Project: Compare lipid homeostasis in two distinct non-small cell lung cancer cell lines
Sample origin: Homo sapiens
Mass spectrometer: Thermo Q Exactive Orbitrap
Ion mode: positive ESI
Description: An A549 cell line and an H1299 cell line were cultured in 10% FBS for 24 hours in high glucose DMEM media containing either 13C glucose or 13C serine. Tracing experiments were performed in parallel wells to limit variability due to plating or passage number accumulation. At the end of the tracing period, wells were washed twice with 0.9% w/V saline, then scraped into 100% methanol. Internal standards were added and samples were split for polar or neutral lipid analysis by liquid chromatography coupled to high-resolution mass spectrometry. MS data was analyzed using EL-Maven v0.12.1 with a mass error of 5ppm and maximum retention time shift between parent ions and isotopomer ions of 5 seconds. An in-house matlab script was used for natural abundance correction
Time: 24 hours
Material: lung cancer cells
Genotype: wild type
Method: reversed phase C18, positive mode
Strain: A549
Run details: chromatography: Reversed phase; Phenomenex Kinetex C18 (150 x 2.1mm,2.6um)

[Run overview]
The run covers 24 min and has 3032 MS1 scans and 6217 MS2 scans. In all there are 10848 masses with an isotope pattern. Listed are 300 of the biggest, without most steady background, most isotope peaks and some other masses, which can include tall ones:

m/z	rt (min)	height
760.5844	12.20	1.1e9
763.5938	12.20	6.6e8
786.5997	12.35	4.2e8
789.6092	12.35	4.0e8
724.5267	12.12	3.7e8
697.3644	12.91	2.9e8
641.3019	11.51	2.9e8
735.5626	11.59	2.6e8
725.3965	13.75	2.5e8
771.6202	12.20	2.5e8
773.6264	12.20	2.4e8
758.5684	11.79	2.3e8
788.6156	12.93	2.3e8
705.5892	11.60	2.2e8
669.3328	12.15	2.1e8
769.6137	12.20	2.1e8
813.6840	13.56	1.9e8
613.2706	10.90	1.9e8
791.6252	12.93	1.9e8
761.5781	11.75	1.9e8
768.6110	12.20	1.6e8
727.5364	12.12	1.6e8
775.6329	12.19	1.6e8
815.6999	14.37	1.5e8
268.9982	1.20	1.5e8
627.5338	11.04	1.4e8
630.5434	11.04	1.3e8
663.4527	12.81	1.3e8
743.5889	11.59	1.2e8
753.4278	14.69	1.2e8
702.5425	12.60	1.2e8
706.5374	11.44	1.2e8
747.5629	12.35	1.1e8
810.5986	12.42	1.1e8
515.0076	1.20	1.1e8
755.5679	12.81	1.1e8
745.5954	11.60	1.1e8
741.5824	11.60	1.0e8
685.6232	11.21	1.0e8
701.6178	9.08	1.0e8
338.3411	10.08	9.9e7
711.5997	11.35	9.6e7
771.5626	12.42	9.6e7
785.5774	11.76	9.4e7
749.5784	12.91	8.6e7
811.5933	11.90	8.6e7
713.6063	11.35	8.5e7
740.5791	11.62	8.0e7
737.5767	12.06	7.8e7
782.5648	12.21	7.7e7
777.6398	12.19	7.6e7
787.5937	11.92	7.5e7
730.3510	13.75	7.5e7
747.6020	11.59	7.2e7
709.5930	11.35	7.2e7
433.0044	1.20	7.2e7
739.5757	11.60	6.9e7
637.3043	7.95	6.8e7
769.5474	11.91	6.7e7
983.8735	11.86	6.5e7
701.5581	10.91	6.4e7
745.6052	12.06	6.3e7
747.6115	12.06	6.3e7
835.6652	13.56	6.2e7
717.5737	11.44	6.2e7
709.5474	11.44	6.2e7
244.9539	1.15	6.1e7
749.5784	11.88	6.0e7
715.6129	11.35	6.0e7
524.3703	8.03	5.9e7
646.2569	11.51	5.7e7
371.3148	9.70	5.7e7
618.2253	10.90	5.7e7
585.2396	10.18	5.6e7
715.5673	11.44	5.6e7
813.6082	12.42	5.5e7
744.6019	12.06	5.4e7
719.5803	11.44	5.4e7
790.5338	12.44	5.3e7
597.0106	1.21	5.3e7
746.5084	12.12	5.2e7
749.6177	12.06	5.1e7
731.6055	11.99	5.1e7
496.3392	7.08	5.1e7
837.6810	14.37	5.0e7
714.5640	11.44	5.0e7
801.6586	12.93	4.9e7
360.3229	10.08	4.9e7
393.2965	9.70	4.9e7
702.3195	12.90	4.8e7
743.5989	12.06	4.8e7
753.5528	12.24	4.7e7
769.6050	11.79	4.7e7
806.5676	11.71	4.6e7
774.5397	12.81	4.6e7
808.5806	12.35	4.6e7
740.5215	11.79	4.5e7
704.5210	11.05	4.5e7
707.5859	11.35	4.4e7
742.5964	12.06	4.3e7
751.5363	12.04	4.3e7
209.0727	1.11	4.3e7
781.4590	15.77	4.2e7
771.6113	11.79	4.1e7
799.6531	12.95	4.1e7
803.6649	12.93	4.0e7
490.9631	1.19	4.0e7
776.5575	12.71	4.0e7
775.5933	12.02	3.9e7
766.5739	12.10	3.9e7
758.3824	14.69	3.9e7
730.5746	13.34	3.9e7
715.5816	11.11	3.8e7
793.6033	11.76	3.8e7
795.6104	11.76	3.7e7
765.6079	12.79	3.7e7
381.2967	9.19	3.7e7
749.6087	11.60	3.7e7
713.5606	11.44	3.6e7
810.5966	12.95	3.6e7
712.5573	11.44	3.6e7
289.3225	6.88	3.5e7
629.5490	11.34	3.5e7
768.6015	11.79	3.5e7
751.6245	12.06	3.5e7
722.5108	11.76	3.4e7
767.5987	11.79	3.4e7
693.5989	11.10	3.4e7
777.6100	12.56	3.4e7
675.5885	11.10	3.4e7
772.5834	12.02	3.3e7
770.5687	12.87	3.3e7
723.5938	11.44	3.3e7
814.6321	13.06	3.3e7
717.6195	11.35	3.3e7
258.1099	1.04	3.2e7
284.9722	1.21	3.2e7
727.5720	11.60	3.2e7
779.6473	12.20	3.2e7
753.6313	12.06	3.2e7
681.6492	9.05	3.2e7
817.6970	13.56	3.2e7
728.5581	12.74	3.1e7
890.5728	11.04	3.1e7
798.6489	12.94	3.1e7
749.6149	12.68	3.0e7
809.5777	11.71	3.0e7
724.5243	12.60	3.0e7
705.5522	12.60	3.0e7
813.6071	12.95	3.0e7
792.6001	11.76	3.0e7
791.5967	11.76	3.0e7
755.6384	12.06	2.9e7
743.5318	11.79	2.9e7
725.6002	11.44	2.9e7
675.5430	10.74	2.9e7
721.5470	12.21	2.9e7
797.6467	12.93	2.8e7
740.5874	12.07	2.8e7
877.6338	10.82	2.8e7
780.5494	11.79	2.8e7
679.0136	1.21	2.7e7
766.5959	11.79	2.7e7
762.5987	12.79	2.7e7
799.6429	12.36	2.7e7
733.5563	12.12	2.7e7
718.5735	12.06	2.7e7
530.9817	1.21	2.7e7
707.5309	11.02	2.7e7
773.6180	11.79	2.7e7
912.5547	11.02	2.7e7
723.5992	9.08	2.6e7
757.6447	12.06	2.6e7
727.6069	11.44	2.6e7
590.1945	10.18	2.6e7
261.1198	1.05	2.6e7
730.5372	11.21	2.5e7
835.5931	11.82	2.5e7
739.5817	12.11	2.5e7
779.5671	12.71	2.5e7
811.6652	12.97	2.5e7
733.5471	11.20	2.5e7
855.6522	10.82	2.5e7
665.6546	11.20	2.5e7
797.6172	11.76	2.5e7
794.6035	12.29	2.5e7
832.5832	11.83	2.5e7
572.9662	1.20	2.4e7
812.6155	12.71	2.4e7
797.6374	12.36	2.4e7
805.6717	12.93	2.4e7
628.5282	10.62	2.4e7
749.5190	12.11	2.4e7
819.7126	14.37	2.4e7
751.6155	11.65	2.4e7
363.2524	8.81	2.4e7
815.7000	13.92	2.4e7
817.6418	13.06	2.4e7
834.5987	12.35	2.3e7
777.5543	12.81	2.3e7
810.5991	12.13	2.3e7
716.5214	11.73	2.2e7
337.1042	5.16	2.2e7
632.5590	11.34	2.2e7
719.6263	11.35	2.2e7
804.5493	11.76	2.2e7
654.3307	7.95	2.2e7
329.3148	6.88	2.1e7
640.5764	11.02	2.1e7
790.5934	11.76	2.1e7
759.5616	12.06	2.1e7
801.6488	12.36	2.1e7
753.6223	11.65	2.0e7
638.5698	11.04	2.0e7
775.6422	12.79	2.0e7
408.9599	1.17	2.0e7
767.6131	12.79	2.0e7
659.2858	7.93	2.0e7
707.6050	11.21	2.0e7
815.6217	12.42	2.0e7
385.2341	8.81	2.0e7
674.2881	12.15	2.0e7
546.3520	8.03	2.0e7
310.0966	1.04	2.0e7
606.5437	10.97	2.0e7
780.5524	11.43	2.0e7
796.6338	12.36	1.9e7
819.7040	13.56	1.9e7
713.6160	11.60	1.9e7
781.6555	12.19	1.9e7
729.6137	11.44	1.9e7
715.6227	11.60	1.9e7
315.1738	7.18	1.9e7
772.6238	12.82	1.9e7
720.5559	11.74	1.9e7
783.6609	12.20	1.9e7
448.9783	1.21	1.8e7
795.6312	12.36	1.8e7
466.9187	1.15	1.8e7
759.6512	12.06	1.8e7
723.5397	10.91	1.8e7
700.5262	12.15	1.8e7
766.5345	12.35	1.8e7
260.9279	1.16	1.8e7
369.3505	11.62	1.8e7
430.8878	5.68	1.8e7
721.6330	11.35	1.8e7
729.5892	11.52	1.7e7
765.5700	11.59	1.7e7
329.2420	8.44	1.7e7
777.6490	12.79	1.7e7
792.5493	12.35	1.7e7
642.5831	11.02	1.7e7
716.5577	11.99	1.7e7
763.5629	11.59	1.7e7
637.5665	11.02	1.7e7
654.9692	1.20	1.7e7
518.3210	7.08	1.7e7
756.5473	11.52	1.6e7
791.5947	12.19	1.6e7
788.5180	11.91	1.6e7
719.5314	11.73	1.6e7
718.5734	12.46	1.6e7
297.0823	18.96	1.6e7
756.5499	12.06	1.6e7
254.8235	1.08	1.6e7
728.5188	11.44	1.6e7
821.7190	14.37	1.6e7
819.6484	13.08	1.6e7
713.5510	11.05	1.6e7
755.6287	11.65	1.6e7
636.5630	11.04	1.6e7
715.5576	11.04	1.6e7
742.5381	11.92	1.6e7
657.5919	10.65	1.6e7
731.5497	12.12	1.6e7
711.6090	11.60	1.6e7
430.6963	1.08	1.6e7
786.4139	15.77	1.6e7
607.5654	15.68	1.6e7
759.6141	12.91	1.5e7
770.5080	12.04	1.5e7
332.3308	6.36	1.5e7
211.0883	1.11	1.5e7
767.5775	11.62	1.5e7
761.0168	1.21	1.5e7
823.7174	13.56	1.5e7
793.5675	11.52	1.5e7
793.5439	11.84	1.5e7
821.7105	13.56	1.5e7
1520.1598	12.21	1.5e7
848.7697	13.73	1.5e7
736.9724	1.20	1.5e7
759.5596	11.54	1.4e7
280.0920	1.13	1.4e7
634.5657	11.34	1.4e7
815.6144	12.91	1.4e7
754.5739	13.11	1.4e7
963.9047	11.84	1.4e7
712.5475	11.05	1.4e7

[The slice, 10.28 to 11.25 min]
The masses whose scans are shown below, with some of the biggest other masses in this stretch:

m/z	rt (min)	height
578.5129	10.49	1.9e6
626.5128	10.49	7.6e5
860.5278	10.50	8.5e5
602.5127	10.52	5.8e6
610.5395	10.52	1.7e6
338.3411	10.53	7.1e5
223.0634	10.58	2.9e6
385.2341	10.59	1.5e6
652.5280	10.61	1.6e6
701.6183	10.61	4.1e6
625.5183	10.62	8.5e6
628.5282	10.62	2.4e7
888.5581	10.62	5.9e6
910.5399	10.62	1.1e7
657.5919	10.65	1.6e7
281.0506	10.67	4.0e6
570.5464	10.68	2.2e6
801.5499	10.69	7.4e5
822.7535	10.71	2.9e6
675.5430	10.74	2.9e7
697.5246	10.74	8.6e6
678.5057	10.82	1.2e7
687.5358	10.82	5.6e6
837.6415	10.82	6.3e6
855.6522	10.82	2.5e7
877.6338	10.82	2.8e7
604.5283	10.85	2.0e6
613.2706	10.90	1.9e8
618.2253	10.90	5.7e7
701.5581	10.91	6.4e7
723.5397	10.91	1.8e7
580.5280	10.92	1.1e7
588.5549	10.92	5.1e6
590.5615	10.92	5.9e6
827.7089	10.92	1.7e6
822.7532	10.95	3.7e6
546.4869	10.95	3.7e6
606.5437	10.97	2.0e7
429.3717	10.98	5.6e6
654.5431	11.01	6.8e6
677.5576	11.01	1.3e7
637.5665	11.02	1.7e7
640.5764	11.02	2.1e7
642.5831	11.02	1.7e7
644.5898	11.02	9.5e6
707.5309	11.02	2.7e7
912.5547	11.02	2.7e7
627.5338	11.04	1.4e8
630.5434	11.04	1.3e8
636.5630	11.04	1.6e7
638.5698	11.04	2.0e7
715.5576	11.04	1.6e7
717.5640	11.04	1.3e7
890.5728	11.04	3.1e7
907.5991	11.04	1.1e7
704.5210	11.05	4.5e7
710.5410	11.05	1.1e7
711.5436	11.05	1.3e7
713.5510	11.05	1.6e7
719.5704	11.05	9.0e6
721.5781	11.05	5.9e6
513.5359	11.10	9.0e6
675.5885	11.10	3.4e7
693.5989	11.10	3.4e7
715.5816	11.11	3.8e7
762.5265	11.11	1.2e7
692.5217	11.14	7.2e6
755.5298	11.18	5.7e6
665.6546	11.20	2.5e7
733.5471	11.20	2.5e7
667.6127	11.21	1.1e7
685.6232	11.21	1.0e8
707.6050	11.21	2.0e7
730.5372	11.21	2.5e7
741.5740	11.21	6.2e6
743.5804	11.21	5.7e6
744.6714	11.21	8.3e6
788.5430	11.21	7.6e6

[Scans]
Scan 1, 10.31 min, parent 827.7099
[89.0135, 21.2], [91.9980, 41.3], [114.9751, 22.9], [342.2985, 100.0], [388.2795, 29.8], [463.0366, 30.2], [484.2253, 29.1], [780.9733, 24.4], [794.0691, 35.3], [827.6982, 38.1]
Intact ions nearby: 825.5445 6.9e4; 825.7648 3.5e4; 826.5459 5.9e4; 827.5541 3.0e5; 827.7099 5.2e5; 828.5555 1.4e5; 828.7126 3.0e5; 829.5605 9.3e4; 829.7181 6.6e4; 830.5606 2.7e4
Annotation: Ion formula C51H96NaO6+; adduct and structure open. This ion alone may not settle the call. Some main peaks are unassigned, so the spectrum may be mixed.

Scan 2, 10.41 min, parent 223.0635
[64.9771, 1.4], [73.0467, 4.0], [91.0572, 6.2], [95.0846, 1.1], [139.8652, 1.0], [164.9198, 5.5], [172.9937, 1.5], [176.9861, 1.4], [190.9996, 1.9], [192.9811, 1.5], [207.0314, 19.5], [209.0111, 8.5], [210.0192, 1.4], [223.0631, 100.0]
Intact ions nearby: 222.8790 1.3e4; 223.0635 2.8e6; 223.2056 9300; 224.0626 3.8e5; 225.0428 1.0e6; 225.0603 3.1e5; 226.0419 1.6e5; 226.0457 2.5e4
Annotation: Likely siloxane background ion.

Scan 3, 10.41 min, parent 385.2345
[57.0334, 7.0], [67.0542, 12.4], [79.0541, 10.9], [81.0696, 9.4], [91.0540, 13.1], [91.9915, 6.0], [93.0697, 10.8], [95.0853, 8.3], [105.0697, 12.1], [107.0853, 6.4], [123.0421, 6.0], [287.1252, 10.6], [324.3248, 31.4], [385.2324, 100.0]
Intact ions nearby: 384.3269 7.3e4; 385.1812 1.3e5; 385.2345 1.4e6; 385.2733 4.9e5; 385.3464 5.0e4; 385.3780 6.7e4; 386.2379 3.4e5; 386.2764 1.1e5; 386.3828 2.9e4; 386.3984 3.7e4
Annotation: Ion C22H34NaO4+, likely [M+Na]+ of C22H34O4; structure open.
Peak formulas, by exact mass: 57.0334: C3H5O+; 67.0542: C5H7+; 79.0541: C6H7+; 81.0696: C6H9+; 91.0540: C7H7+; 93.0697: C7H9+; 95.0853: C7H11+; 105.0697: C8H9+; 107.0853: C8H11+; 123.0421: C5H8NaO2+; 287.1252: C15H20NaO4+ (C7H14 lost); 385.2324: precursor

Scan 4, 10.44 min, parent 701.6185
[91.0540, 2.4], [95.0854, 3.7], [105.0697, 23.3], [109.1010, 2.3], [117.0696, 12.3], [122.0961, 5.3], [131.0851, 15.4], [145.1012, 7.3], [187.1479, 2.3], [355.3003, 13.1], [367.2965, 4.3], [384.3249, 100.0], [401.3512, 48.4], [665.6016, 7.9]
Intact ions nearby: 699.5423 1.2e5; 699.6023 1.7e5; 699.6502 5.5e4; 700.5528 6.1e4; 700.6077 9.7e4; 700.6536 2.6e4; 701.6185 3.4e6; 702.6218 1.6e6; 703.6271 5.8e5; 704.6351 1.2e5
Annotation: Ion formula probably C44H81N2O4+. Class: Fatty Acyls.
Peak formulas, by exact mass: 105.0697: C8H9+; 117.0696: C9H9+; 122.0961: C8H12N+; 131.0851: C10H11+; 145.1012: C11H13+; 355.3003: C25H39O+; 384.3249: C26H42NO+; 401.3512: C26H45N2O+
Possible structures for C44H80N2O4 [M+H]+ (probability): CCCCCCC(O)CCCCCCCCCCC(=O)NCc1cccc(CNC(=O)CCCCCCCCCCC(O)CCCCCC)c1 0.33; something else 0.67

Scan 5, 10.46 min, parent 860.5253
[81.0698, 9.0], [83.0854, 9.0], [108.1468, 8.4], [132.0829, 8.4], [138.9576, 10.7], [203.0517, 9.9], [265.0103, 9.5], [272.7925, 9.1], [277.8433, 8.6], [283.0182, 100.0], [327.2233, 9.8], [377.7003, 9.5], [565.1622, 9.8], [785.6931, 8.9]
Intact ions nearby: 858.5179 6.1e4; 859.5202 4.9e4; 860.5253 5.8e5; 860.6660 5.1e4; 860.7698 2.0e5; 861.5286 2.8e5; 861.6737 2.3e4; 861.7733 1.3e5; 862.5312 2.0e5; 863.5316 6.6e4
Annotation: By mass alone: 83.0854 C6H11+, 81.0698 C6H9+. Formula: undetermined. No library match.

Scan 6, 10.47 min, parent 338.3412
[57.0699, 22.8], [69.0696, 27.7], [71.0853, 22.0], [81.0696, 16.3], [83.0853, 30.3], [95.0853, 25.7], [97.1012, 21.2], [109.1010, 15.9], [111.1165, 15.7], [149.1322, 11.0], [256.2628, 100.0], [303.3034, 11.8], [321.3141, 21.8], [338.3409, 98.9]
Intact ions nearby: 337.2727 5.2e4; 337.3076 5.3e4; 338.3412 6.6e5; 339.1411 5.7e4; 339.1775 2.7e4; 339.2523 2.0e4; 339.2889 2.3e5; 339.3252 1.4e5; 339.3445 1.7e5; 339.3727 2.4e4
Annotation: Ion C22H44NO+, likely [M+H]+ of C22H43NO; structure open.
Peak formulas, by exact mass: 57.0699: C4H9+; 69.0696: C5H9+; 71.0853: C5H11+; 81.0696: C6H9+; 83.0853: C6H11+; 95.0853: C7H11+; 97.1012: C7H13+; 109.1010: C8H13+; 111.1165: C8H15+; 149.1322: C11H17+; 256.2628: C16H34NO+ (C6H10 lost); 303.3034: C22H39+ (H2O + NH3 lost); 321.3141: C22H41O+ (NH3 lost); 338.3409: precursor

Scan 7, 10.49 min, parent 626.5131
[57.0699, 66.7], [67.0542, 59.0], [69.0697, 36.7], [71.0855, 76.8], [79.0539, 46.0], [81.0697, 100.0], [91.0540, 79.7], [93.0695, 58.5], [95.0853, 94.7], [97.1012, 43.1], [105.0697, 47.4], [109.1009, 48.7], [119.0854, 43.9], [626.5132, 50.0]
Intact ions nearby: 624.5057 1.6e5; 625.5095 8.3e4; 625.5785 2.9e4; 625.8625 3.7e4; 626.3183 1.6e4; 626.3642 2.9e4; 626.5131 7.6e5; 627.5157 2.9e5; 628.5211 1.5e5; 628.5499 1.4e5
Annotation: Ranked ion formulas (unconfirmed): C40H68NO4+, score 0.73. Assuming C40H68NO4+: peaks explained: 119.0854 C9H11+, 109.1009 C8H13+, 105.0697 C8H9+, 97.1012 C7H13+, 95.0853 C7H11+, 93.0695 C7H9+, 91.0540 C7H7+, 81.0697 C6H9+, 79.0539 C6H7+, 71.0855 C5H11+, 69.0697 C5H9+, 67.0542 C5H7+, 57.0699 C4H9+. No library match.

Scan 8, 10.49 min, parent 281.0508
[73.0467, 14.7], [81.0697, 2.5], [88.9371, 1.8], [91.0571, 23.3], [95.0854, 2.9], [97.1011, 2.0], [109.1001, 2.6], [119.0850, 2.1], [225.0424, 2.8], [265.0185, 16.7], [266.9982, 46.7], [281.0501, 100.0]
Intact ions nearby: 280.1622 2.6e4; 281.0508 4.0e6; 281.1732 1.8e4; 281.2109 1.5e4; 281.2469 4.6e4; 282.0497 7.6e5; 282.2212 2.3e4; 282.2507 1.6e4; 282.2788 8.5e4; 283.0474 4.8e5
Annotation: Likely siloxane background ion.

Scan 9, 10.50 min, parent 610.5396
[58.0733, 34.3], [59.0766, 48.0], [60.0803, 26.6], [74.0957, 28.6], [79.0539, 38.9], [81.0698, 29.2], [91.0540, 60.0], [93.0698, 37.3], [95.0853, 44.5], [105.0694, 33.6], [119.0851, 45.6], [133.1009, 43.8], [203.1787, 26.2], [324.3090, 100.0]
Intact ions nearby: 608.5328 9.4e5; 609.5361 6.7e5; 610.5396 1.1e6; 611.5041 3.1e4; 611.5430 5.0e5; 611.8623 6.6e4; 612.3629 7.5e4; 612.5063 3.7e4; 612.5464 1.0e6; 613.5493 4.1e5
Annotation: By mass alone: 133.1009 C10H13+, 119.0851 C9H11+, 105.0694 C8H9+, 95.0853 C7H11+, 93.0698 C7H9+, 91.0540 C7H7+, 81.0698 C6H9+, 79.0539 C6H7+, 74.0957 C4H12N+, 60.0803 C3H10N+. Commonly read as 91.0540 (benzyl or tropylium), though other structures fit. Formula: undetermined. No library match.

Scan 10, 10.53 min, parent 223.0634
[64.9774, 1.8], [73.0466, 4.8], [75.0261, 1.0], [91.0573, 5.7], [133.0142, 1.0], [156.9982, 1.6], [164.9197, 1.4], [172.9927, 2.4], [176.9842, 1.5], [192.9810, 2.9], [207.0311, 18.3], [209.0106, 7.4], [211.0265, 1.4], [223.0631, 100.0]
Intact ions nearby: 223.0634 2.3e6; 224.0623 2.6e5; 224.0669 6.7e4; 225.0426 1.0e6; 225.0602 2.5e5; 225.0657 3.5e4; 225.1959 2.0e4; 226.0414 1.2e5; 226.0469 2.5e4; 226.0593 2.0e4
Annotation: Likely siloxane background ion.

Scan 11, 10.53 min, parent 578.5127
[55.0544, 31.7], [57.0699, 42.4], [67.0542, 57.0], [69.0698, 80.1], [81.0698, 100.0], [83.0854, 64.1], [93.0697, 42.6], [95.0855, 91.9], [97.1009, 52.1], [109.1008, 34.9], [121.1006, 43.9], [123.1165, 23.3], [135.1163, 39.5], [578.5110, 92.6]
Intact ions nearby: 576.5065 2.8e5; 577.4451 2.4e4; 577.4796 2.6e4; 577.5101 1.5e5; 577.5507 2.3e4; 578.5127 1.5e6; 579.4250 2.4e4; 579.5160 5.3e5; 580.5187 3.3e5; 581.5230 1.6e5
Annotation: Ranked ion formulas (unconfirmed): C36H68NO4+, score 0.89. Assuming C36H68NO4+: assigned product ions: 135.1163 C10H15+, 123.1165 C9H15+, 121.1006 C9H13+, 109.1008 C8H13+, 97.1009 C7H13+, 95.0855 C7H11+, 93.0697 C7H9+, 83.0854 C6H11+, 81.0698 C6H9+, 69.0698 C5H9+, 67.0542 C5H7+, 57.0699 C4H9+, 55.0544 C4H7+. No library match.

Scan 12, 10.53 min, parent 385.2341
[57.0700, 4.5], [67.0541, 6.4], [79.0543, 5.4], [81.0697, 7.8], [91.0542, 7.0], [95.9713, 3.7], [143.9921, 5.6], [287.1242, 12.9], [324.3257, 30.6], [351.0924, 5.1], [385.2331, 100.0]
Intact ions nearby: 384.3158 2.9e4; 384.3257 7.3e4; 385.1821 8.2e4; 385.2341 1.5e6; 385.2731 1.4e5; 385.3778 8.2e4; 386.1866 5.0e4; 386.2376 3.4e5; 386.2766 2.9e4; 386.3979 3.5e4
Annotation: Ion formula C22H34NaO4+; adduct and structure open.

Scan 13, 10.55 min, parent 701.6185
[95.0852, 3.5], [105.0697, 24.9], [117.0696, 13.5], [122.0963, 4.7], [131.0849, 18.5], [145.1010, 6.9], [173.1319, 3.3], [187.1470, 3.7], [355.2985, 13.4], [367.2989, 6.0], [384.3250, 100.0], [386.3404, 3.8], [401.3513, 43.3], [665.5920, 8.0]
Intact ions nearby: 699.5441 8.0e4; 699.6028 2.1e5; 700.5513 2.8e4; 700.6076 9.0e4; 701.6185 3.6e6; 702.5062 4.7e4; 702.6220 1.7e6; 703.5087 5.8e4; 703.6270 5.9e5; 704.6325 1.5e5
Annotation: Ion formula probably C44H81N2O4+.
Peak formulas, by exact mass: 105.0697: C8H9+; 117.0696: C9H9+; 122.0963: C8H12N+; 131.0849: C10H11+; 145.1010: C11H13+; 355.2985: C25H39O+; 367.2989: C26H39O+; 384.3250: C26H42NO+; 401.3513: C26H45N2O+
Possible structures for C44H80N2O4 [M+H]+ (probability): CCCCCCC(O)CCCCCCCCCCC(=O)NCc1cccc(CNC(=O)CCCCCCCCCCC(O)CCCCCC)c1 0.33; something else 0.67

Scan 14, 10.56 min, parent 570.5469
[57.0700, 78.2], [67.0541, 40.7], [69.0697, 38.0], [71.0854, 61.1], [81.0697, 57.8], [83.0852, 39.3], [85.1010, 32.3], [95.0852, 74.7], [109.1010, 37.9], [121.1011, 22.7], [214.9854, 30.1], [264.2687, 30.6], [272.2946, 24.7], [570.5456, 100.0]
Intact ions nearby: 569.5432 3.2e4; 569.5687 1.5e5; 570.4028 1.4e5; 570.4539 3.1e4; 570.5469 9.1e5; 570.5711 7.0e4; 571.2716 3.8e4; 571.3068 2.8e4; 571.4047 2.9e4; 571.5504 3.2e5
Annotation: By mass alone: 121.1011 C9H13+, 109.1010 C8H13+, 95.0852 C7H11+, 85.1010 C6H13+, 83.0852 C6H11+, 81.0697 C6H9+, 71.0854 C5H11+, 69.0697 C5H9+, 67.0541 C5H7+, 57.0700 C4H9+. Ranked ion formulas (unconfirmed): C35H72NO4+, score 0.46. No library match.

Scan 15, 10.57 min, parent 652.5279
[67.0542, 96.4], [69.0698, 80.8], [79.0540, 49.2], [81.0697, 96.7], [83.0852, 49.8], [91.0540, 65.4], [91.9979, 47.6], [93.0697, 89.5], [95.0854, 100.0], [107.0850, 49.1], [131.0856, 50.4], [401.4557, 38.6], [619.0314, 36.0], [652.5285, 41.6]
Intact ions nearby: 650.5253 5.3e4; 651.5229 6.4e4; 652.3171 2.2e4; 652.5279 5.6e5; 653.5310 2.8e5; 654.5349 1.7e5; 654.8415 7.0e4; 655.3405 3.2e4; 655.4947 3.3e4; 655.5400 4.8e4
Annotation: By mass alone: 131.0856 C10H11+, 107.0850 C8H11+, 95.0854 C7H11+, 93.0697 C7H9+, 91.0540 C7H7+, 83.0852 C6H11+, 81.0697 C6H9+, 79.0540 C6H7+, 69.0698 C5H9+, 67.0542 C5H7+. Commonly read as 91.0540 (benzyl or tropylium), though other structures fit. Ranked ion formulas (unconfirmed): C42H70NO4+, score 0.36; C35H75NO7P+, score 0.30. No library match.

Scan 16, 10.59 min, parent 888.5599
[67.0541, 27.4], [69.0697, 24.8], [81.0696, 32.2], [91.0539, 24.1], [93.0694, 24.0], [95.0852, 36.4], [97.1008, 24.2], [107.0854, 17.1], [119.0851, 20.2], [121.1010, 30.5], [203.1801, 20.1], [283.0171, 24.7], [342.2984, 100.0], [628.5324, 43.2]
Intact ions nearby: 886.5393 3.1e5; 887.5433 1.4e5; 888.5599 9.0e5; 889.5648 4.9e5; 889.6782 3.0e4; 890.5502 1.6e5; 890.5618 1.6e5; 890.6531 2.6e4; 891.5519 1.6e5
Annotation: By mass alone: 121.1010 C9H13+, 119.0851 C9H11+, 107.0854 C8H11+, 97.1008 C7H13+, 95.0852 C7H11+, 93.0694 C7H9+, 91.0539 C7H7+, 81.0696 C6H9+, 69.0697 C5H9+, 67.0541 C5H7+. Commonly read as 91.0539 (benzyl or tropylium), though other structures fit. Formula: undetermined. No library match.

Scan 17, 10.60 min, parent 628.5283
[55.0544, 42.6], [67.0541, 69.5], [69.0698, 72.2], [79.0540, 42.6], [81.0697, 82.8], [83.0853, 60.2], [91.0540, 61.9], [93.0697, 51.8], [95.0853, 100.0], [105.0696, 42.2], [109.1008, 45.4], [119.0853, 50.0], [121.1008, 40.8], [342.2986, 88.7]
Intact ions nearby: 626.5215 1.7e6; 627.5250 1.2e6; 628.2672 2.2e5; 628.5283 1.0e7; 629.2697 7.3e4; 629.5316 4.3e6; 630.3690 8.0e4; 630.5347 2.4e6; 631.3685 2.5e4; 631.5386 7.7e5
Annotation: Ranked ion formulas (unconfirmed): C40H70NO4+, score 0.84. If right, neutral C40H66O4, [M+NH4]+. Assuming C40H70NO4+: assigned product ions: 342.2986 C20H40NO3+, 121.1008 C9H13+, 119.0853 C9H11+, 109.1008 C8H13+, 105.0696 C8H9+, 95.0853 C7H11+, 93.0697 C7H9+, 91.0540 C7H7+, 83.0853 C6H11+, 81.0697 C6H9+, 79.0540 C6H7+, 69.0698 C5H9+, 67.0541 C5H7+, 55.0544 C4H7+. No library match.

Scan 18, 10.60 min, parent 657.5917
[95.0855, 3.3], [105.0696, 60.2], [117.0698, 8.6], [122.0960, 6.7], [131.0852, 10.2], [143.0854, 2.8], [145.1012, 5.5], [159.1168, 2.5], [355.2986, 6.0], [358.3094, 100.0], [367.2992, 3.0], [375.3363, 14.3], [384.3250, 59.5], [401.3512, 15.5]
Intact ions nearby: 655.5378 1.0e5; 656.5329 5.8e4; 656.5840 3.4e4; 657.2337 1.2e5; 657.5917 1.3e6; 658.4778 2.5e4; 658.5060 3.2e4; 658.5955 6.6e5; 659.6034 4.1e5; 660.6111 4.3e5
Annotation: Ion formula probably C42H77N2O3+.
Peak formulas, by exact mass: 105.0696: C8H9+; 117.0698: C9H9+; 122.0960: C8H12N+; 131.0852: C10H11+; 145.1012: C11H13+; 355.2986: C25H39O+; 358.3094: C24H40NO+; 375.3363: C24H43N2O+; 384.3250: C26H42NO+; 401.3512: C26H45N2O+

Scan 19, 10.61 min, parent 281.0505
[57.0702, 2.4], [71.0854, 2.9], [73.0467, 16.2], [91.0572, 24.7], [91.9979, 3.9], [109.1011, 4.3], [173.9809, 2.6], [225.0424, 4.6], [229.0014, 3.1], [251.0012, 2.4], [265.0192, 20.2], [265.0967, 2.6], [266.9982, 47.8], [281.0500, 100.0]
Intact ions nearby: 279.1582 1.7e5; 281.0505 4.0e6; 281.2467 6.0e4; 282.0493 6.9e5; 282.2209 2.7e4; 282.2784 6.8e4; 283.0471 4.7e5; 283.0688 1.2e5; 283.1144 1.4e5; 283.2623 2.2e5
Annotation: Likely siloxane background ion.

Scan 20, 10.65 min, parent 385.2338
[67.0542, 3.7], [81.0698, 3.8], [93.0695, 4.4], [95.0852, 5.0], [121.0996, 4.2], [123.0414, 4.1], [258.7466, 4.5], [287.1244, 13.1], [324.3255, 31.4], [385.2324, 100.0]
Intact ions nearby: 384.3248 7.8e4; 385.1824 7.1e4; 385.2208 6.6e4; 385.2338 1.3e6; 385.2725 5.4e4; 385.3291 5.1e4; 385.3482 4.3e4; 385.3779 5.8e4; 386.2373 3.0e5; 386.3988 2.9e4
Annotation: Ion formula probably C22H34NaO4+.

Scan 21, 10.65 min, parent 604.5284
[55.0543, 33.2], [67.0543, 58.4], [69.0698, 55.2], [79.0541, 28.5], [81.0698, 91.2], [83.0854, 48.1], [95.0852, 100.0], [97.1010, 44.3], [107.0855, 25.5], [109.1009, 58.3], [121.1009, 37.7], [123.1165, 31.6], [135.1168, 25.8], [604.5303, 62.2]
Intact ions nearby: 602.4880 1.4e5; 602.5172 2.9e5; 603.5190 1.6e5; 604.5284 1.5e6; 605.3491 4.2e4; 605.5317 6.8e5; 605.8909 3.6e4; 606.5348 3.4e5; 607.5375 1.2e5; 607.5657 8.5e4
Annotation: Ranked ion formulas (unconfirmed): C38H70NO4+, score 0.73. Assuming C38H70NO4+: fragment formulas: 135.1168 C10H15+, 123.1165 C9H15+, 121.1009 C9H13+, 109.1009 C8H13+, 107.0855 C8H11+, 97.1010 C7H13+, 95.0852 C7H11+, 83.0854 C6H11+, 81.0698 C6H9+, 79.0541 C6H7+, 69.0698 C5H9+, 67.0543 C5H7+, 55.0543 C4H7+. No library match.

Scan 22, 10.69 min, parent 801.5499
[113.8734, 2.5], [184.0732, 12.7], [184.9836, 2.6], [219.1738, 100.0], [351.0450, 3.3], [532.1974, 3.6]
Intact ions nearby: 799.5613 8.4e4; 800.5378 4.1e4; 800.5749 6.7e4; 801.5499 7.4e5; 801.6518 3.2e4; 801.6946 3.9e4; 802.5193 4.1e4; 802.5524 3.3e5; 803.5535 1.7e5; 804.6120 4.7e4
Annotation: [M+NH4]+ of C48H69N3O6, probably Irganox 3114, CC(C)(C)c1cc(Cn2c(=O)n(Cc3cc(C(C)(C)C)c(O)c(C(C)(C)C)c3)c(=O)n(Cc3cc(C(C)(C)C)c(O)c(C(C)(C)C)c3)c2=O)cc(C(C)(C)C)c1O.
Peak formulas, by exact mass: 219.1738: C15H23O+ from *Cc1cc(C(C)(C)C)c(O)c(C(C)(C)C)c1
Possible structures for C48H69N3O6 [M+NH4]+ (probability): Irganox 3114, CC(C)(C)c1cc(Cn2c(=O)n(Cc3cc(C(C)(C)C)c(O)c(C(C)(C)C)c3)c(=O)n(Cc3cc(C(C)(C)C)c(O)c(C(C)(C)C)c3)c2=O)cc(C(C)(C)C)c1O 0.75; something else 0.25

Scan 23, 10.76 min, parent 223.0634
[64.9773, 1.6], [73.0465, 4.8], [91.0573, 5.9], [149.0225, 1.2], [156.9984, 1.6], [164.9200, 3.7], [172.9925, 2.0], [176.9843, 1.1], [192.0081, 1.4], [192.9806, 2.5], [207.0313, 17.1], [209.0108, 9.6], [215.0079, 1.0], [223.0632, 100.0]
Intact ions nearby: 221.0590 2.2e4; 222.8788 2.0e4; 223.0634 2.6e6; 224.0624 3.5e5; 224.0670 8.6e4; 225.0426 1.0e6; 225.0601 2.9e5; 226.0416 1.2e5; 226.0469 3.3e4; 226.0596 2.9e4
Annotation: Likely siloxane background ion.

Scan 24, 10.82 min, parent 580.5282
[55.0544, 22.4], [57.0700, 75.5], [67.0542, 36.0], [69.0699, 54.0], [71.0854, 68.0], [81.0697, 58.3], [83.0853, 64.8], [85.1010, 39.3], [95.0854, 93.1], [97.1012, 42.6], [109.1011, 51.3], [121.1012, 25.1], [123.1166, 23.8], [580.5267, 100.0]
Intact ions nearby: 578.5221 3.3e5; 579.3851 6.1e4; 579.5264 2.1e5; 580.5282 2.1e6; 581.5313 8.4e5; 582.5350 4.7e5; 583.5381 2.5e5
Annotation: Level 4: C36H66O4 | [M+NH4]+.
Peak formulas, by exact mass: 55.0544: C4H7+; 57.0700: C4H9+; 67.0542: C5H7+; 69.0699: C5H9+; 71.0854: C5H11+; 81.0697: C6H9+; 83.0853: C6H11+; 85.1010: C6H13+; 95.0854: C7H11+; 97.1012: C7H13+; 109.1011: C8H13+; 121.1012: C9H13+; 123.1166: C9H15+; 580.5267: precursor

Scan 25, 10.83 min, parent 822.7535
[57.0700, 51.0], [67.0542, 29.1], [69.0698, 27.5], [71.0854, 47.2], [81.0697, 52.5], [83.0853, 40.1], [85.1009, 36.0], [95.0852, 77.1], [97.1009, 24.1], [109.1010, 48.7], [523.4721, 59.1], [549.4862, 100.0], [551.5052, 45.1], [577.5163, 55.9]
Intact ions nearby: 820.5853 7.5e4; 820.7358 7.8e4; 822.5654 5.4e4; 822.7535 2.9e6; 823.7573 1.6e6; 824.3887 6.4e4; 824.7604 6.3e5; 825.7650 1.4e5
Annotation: Level 3: TG 48:1 | C51H96O6 | [M+NH4]+.
Peak formulas, by exact mass: 57.0700: C4H9+; 67.0542: C5H7+; 69.0698: C5H9+; 71.0854: C5H11+; 81.0697: C6H9+; 83.0853: C6H11+; 85.1009: C6H13+; 95.0852: C7H11+; 97.1009: C7H13+; 109.1010: C8H13+; 523.4721: C33H63O4+; 549.4862: C35H65O4+; 577.5163: C37H69O4+

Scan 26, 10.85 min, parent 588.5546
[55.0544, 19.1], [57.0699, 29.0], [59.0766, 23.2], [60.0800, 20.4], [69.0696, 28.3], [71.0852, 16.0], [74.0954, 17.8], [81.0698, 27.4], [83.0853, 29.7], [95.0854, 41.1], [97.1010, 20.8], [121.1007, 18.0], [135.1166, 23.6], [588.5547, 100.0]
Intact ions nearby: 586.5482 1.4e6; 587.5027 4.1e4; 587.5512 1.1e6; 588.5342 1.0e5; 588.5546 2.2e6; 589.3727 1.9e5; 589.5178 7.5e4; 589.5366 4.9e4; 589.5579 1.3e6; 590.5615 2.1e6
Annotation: Ranked ion formulas (unconfirmed): C35H74NO5+, score 0.60. Assuming C35H74NO5+: assigned ions: 135.1166 C10H15+, 121.1007 C9H13+, 97.1010 C7H13+, 95.0854 C7H11+, 83.0853 C6H11+, 81.0698 C6H9+, 71.0852 C5H11+, 69.0696 C5H9+, 57.0699 C4H9+, 55.0544 C4H7+. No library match.

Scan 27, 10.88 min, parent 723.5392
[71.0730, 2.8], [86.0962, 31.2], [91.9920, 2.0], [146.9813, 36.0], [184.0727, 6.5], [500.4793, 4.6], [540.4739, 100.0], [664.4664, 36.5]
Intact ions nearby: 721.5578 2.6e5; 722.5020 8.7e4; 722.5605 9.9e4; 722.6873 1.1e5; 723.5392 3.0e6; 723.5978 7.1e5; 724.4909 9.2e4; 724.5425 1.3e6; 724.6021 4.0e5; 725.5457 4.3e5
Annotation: Lipid SM 34:2;O2 (C39H77N2O6P, [M+Na]+); chains and positions are not fixed.
Peak formulas, by exact mass: 86.0962: C5H12N+; 146.9813: C2H5NaO4P+; 664.4664: C36H68NNaO6P+ (C3H9N lost)

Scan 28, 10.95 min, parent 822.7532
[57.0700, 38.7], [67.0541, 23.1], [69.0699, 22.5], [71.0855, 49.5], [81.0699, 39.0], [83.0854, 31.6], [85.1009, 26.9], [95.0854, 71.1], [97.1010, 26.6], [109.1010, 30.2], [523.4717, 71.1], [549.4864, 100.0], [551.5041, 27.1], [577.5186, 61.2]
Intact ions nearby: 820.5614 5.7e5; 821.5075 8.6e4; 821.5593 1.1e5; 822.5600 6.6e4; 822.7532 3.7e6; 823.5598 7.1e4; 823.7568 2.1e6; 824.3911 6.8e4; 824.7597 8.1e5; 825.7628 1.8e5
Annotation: Level 3: TG 48:1 | C51H96O6 | [M+NH4]+.
Peak formulas, by exact mass: 57.0700: C4H9+; 67.0541: C5H7+; 69.0699: C5H9+; 71.0855: C5H11+; 81.0699: C6H9+; 83.0854: C6H11+; 85.1009: C6H13+; 95.0854: C7H11+; 97.1010: C7H13+; 109.1010: C8H13+; 523.4717: C33H63O4+; 549.4864: C35H65O4+; 551.5041: C35H67O4+; 577.5186: C37H69O4+

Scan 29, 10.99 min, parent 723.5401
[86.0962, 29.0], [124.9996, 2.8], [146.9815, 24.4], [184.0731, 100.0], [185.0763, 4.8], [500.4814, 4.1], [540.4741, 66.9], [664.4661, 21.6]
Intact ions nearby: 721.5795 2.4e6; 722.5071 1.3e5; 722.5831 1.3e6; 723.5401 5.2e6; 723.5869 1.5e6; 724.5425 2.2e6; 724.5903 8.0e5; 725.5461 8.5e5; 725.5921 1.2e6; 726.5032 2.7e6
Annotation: Ion formula probably C39H77N2NaO6P+.
Peak formulas, by exact mass: 86.0962: C5H12N+; 146.9815: C2H5NaO4P+; 664.4661: C36H68NNaO6P+ (C3H9N lost)

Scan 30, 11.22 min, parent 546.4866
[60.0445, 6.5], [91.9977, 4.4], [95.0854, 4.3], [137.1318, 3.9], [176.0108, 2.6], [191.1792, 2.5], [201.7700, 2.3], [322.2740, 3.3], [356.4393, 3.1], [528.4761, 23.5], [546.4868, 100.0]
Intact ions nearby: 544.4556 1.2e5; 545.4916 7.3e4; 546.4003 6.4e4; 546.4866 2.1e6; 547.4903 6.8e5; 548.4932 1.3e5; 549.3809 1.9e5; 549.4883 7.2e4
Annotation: Ion formula probably C35H64NO3+.
Peak formulas, by exact mass: 60.0445: C2H6NO+; 95.0854: C7H11+; 137.1318: C10H17+; 191.1792: C14H23+; 322.2740: C20H36NO2+; 528.4761: C35H62NO2+ (H2O lost); 546.4868: precursor

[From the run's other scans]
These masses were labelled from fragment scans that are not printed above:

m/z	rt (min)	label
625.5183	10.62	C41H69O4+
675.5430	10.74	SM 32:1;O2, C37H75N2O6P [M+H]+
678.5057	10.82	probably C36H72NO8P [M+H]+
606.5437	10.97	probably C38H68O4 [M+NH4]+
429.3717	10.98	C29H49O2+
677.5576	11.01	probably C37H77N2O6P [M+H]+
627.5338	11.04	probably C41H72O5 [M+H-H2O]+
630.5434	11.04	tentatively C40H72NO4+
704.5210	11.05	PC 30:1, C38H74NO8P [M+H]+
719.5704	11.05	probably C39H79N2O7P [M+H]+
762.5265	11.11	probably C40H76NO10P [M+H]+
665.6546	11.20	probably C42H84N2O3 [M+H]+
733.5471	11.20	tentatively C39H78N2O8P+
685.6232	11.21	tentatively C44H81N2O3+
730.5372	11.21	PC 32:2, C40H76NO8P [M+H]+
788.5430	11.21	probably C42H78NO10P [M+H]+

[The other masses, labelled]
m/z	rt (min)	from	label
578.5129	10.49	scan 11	not assigned
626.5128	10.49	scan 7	not assigned
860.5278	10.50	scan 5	not assigned
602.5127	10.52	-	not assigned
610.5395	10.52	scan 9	not assigned
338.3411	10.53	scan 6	probably C22H43NO [M+H]+
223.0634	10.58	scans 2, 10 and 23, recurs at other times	probably a siloxane background ion (perhaps background, or a peak's tail)
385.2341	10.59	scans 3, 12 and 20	probably C22H34O4 [M+Na]+
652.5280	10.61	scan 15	not assigned
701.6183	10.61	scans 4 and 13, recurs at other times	tentatively C44H81N2O4+ (perhaps background, or a peak's tail)
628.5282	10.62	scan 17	not assigned
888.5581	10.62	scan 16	not assigned
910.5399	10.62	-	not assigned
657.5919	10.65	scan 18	tentatively C42H77N2O3+
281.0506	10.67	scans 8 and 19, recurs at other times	probably a siloxane background ion (perhaps background, or a peak's tail)
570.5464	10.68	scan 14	not assigned
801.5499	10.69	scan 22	likely Irganox 3114, C48H69N3O6 [M+NH4]+, usually a lab contaminant
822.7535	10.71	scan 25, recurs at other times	TG 48:1, C51H96O6 [M+NH4]+ (perhaps background, or a peak's tail)
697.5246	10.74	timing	probably [M+Na]+ of the molecule that gives 675.5430 (SM 32:1;O2)
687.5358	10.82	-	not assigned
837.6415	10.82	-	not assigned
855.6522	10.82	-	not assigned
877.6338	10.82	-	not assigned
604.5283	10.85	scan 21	not assigned
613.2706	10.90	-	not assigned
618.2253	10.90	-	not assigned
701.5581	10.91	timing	probably [M+H]+ of the molecule that gives 723.5397 (SM 34:2;O2)
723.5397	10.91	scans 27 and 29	SM 34:2;O2, C39H77N2O6P [M+Na]+
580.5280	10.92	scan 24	probably C36H66O4 [M+NH4]+
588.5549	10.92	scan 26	not assigned
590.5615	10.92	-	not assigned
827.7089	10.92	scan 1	probably C51H96NaO6+ (the spectrum may be mixed)
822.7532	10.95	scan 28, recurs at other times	TG 48:1, C51H96O6 [M+NH4]+ (perhaps background, or a peak's tail)
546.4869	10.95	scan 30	tentatively C35H64NO3+
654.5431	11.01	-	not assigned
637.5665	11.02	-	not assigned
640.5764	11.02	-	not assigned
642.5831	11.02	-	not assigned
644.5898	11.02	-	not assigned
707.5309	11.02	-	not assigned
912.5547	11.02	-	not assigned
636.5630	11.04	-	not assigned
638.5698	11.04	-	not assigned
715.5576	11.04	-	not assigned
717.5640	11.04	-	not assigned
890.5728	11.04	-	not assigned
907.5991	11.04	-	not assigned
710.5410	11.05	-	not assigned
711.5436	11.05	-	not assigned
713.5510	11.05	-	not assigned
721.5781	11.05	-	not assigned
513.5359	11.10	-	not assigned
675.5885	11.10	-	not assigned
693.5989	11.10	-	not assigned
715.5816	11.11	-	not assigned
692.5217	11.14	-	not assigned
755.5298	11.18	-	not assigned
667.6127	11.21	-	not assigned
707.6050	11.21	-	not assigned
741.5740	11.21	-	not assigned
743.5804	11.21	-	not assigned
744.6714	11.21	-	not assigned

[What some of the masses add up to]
- At 10.74 min, 2 masses probably come from one molecule, SM 32:1;O2 (C37H75N2O6P): 675.5430 [M+H]+ and 697.5246 [M+Na]+.
- At 10.91 min, 2 masses probably come from one molecule, SM 34:2;O2 (C39H77N2O6P): 723.5397 [M+Na]+ and 701.5581 [M+H]+.